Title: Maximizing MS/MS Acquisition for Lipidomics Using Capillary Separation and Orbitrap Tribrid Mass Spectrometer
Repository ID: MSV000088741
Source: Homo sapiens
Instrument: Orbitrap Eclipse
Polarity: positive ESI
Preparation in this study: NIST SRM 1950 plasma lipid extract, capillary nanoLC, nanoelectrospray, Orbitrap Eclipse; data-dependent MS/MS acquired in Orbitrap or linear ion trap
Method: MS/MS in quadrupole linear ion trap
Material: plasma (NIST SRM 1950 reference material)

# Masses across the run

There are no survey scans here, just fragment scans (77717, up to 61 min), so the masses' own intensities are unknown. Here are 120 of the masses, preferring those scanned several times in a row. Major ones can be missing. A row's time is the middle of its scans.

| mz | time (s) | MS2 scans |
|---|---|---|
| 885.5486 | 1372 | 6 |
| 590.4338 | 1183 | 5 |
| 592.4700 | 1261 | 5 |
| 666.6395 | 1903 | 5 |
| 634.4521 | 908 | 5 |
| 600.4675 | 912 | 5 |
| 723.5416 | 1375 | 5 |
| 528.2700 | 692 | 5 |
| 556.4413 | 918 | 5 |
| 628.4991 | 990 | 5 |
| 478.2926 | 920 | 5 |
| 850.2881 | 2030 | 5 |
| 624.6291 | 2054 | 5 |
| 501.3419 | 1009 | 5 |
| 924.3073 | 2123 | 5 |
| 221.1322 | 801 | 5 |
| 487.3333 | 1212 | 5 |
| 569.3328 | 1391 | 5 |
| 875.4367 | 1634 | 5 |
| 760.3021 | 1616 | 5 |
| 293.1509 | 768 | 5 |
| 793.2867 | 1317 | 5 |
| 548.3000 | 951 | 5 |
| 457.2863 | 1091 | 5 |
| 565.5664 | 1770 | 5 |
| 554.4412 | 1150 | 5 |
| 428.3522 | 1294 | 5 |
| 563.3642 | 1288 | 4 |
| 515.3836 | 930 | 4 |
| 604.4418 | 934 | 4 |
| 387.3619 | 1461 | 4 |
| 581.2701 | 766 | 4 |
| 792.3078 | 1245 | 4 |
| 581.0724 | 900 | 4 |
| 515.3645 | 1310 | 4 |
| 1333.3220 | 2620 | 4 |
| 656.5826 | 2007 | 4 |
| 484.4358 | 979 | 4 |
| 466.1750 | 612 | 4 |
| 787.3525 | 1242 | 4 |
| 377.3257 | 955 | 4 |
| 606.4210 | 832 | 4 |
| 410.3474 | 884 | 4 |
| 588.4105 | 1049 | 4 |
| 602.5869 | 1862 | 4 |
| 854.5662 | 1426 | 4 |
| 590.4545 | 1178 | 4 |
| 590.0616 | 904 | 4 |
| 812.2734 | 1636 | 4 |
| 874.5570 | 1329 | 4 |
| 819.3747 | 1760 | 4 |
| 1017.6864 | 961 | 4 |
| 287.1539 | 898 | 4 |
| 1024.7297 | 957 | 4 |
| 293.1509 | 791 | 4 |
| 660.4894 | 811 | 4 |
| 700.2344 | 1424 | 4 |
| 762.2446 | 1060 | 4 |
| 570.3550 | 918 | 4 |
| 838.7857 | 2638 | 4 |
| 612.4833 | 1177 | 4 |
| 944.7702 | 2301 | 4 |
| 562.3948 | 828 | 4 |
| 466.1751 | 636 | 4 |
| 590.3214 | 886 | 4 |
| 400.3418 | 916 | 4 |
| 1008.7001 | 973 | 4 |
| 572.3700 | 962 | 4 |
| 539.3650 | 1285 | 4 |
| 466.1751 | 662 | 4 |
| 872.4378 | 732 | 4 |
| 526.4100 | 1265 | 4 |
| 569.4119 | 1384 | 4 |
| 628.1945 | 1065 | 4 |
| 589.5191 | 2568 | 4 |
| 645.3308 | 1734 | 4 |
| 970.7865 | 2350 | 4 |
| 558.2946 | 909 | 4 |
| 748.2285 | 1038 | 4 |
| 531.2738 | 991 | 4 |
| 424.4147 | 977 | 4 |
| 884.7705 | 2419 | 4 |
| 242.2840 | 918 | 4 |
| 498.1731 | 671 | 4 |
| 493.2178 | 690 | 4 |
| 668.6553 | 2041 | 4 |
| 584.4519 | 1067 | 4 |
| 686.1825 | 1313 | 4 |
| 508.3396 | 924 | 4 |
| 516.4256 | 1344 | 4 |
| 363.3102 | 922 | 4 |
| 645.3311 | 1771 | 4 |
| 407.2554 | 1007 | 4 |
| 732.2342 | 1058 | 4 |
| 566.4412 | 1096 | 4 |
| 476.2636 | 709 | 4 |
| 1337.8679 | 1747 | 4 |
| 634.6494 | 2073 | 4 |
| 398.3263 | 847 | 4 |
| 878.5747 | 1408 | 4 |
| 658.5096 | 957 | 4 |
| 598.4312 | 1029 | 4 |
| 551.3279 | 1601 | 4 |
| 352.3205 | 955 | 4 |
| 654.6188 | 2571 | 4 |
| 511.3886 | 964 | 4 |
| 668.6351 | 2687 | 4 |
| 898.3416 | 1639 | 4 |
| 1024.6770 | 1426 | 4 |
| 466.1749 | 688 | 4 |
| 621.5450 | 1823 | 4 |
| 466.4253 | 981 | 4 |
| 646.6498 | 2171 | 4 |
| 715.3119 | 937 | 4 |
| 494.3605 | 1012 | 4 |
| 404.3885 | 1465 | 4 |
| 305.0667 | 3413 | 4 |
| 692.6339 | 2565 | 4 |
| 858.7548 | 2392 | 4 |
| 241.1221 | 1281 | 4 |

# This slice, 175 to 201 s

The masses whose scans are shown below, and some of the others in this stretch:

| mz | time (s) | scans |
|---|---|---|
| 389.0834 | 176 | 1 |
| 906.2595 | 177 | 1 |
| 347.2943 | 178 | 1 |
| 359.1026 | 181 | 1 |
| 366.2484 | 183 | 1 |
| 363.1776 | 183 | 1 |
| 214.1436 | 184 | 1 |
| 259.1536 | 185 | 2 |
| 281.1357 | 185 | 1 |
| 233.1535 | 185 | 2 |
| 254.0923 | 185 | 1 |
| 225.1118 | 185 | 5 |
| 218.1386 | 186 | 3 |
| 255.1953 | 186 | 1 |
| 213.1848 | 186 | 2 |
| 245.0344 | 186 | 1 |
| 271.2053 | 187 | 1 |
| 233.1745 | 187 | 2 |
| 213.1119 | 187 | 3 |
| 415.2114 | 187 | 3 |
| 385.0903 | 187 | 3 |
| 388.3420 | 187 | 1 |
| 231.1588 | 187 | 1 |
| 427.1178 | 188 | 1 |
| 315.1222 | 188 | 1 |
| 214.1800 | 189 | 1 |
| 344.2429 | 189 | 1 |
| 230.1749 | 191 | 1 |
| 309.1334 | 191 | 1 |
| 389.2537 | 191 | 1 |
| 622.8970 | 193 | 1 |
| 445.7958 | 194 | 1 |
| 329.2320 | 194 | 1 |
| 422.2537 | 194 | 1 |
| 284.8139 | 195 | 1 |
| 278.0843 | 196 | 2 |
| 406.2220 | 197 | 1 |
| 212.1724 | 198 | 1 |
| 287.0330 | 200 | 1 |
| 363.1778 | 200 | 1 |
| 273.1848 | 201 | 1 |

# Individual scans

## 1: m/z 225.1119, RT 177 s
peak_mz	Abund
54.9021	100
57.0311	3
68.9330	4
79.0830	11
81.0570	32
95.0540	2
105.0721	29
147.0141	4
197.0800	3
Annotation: The ion is C12H17O4+. This scan alone may not settle the call. Some main peaks are unassigned, so the spectrum may be mixed.

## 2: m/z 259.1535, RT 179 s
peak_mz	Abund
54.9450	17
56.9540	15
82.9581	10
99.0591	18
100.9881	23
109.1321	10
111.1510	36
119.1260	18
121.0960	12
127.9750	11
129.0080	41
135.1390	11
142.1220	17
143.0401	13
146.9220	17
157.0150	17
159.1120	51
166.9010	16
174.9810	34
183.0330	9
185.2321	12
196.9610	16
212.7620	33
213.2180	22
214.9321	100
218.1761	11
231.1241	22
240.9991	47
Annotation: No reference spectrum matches. No confident formula.

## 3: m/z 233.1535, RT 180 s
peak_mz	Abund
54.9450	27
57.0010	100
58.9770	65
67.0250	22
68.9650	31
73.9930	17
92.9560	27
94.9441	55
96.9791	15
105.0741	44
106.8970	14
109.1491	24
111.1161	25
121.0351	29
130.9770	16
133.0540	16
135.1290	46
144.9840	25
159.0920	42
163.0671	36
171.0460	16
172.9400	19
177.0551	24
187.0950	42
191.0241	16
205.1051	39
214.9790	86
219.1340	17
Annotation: Best ion formula, uncertain: C15H21O2+. Some main peaks are unassigned, so the spectrum may be mixed.

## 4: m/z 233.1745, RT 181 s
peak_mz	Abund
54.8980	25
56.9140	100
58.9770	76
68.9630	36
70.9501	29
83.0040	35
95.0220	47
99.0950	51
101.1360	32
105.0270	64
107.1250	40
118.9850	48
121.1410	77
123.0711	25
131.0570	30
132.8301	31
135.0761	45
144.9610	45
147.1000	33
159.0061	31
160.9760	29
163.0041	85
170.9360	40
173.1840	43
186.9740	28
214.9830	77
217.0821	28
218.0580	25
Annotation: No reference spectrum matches. No confident formula.

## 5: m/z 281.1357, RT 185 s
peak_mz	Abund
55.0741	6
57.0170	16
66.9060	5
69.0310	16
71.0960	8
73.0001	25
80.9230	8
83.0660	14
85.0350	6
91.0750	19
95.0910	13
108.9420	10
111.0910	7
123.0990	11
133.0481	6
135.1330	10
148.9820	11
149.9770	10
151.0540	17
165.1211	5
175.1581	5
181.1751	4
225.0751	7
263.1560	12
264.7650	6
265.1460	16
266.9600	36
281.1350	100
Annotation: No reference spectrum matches. No confident formula.

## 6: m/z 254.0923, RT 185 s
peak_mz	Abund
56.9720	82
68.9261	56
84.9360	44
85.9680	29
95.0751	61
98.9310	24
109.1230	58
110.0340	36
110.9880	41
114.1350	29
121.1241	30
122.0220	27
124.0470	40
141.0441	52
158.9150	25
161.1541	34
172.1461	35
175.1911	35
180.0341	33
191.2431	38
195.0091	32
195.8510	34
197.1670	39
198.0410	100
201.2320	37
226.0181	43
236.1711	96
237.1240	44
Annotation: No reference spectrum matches. No confident formula.

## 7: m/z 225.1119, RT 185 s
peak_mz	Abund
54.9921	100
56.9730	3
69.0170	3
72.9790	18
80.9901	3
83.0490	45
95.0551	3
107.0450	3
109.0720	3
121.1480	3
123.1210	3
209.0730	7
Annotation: The ion is C12H17O4+. This scan alone may not settle the call. Some main peaks are unassigned, so the spectrum may be mixed.

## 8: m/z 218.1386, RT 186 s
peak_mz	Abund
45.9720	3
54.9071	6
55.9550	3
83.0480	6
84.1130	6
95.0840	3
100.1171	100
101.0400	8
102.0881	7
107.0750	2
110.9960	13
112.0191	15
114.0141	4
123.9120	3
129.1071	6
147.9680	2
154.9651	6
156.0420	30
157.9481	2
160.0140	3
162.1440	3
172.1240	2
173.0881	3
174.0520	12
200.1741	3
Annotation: Best ion formula, uncertain: C10H20NO4+. This scan alone may not settle the call. Some main peaks are unassigned, so the spectrum may be mixed.

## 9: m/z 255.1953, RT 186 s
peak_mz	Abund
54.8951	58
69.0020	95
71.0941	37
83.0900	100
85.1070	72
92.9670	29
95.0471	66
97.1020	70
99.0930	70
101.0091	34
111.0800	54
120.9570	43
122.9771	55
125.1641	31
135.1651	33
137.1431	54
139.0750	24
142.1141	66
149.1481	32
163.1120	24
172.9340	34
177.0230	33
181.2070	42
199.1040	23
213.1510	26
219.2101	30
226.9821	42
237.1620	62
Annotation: Best ion formula, uncertain: C15H27O3+. This ion alone may not settle the call. Some main peaks are unassigned, so the spectrum may be mixed.

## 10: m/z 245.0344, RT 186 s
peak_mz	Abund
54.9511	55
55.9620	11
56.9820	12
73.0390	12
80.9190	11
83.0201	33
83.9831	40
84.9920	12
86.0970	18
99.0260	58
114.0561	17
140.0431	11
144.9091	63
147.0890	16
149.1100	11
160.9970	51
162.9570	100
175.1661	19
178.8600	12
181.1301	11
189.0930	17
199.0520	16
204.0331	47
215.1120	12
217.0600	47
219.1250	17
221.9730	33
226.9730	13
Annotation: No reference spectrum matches. No confident formula.

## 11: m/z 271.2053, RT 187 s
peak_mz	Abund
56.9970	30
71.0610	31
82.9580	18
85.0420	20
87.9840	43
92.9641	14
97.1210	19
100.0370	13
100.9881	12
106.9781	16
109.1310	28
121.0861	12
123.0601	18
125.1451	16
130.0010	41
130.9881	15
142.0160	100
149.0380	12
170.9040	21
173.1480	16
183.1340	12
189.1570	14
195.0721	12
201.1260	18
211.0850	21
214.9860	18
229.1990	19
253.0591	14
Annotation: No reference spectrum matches. No confident formula.

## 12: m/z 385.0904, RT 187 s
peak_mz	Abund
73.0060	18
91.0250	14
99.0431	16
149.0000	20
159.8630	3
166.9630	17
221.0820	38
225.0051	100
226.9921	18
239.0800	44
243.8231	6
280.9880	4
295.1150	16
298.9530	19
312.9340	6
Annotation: Likely siloxane background ion. This scan alone may not settle the call.

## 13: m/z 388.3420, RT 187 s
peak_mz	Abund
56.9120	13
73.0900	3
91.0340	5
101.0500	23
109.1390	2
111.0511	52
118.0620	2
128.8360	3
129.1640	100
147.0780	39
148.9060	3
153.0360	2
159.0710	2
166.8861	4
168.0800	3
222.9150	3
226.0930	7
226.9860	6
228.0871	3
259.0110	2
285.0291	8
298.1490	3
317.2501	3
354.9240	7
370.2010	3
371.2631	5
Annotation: Best ion formula, uncertain: C22H46NO4+. Some main peaks are unassigned, so the spectrum may be mixed.

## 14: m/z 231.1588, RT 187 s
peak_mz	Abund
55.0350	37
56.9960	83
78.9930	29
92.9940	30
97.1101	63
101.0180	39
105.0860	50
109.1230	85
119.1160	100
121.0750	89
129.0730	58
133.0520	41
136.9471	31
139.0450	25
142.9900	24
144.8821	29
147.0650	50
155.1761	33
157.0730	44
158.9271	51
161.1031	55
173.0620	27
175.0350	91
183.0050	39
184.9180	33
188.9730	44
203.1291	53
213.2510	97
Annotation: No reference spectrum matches. No confident formula.

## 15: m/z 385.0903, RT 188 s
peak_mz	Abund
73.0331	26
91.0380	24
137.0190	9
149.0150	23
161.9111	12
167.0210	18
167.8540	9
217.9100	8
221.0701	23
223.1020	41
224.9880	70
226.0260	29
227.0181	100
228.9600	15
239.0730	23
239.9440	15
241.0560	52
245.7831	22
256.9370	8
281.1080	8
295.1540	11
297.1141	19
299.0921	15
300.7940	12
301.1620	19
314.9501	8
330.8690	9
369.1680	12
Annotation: Likely siloxane background ion. This scan alone may not settle the call.

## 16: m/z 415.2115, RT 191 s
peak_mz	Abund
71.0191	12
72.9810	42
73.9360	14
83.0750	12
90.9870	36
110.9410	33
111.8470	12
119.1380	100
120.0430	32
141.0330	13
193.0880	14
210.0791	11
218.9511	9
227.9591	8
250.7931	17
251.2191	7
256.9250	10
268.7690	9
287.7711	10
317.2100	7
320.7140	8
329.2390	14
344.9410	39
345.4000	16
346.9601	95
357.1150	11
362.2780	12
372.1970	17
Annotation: Best ion formula, uncertain: C24H31O6+. This scan alone may not settle the call. Some main peaks are unassigned, so the spectrum may be mixed.

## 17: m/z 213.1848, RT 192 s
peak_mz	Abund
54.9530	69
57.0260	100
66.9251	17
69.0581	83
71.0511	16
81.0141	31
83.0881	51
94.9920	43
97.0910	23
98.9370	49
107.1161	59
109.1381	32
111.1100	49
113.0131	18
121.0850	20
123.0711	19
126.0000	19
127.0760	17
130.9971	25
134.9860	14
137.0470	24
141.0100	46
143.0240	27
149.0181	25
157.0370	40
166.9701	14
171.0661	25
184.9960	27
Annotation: Best ion formula, uncertain: C13H25O2+. Some main peaks are unassigned, so the spectrum may be mixed.

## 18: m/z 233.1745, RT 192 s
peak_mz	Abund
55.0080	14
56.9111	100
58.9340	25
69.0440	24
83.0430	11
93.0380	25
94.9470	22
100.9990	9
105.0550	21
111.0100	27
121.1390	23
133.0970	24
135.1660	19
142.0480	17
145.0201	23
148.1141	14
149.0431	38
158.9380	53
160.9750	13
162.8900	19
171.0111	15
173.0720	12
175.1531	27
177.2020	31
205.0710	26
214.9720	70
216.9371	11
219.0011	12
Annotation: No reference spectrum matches. No confident formula.

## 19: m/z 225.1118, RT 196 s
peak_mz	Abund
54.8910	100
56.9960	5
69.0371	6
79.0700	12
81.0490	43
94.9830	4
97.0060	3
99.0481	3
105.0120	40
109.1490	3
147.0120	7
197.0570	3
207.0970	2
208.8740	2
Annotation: The ion is C12H17O4+. This scan alone may not settle the call. Some main peaks are unassigned, so the spectrum may be mixed.

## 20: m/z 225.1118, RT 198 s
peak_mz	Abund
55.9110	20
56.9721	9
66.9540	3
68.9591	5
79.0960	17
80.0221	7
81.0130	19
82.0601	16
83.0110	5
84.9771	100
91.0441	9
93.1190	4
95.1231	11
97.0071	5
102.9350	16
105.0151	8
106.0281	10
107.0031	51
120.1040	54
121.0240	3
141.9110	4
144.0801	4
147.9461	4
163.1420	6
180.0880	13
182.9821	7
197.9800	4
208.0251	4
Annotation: The ion is C12H17O4+. This scan alone may not settle the call. Some main peaks are unassigned, so the spectrum may be mixed.

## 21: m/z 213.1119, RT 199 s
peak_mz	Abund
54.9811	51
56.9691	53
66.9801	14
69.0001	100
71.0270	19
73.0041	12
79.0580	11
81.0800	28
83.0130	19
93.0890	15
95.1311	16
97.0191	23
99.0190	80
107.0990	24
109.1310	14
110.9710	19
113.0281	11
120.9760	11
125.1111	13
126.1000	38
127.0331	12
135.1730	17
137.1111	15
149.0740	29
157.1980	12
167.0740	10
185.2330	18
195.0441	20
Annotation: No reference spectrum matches. No confident formula.

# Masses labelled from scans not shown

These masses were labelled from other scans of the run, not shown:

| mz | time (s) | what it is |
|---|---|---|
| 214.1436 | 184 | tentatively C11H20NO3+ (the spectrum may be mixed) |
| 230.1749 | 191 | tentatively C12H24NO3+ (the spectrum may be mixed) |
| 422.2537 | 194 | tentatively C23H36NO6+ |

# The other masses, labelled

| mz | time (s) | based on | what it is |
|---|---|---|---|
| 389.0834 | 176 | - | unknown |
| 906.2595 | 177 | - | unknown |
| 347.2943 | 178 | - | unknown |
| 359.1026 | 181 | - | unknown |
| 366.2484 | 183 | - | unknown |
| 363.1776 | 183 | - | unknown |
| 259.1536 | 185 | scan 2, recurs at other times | unknown (perhaps background, or a peak's tail) |
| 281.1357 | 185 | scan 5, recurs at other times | unknown (perhaps background, or a peak's tail) |
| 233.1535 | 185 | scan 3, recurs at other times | tentatively C15H21O2+ (the spectrum may be mixed) (perhaps background, or a peak's tail) |
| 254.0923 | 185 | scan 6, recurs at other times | unknown (perhaps background, or a peak's tail) |
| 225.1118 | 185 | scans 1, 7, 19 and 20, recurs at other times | probably C12H17O4+ (the spectrum may be mixed) (perhaps background, or a peak's tail) |
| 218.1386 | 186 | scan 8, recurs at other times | tentatively C10H20NO4+ (the spectrum may be mixed) (perhaps background, or a peak's tail) |
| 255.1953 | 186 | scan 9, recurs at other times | tentatively C15H27O3+ (the spectrum may be mixed) (perhaps background, or a peak's tail) |
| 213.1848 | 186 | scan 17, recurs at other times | tentatively C13H25O2+ (the spectrum may be mixed) (perhaps background, or a peak's tail) |
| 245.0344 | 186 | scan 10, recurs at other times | unknown (perhaps background, or a peak's tail) |
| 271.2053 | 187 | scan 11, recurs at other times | unknown (perhaps background, or a peak's tail) |
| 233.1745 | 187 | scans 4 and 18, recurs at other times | unknown (perhaps background, or a peak's tail) |
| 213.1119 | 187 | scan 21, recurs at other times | unknown (perhaps background, or a peak's tail) |
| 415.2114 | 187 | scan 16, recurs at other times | tentatively C24H31O6+ (the spectrum may be mixed) (perhaps background, or a peak's tail) |
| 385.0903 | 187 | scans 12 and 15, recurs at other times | probably a siloxane background ion (perhaps background, or a peak's tail) |
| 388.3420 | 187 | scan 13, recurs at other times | tentatively C22H46NO4+ (the spectrum may be mixed) (perhaps background, or a peak's tail) |
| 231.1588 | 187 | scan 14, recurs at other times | unknown (perhaps background, or a peak's tail) |
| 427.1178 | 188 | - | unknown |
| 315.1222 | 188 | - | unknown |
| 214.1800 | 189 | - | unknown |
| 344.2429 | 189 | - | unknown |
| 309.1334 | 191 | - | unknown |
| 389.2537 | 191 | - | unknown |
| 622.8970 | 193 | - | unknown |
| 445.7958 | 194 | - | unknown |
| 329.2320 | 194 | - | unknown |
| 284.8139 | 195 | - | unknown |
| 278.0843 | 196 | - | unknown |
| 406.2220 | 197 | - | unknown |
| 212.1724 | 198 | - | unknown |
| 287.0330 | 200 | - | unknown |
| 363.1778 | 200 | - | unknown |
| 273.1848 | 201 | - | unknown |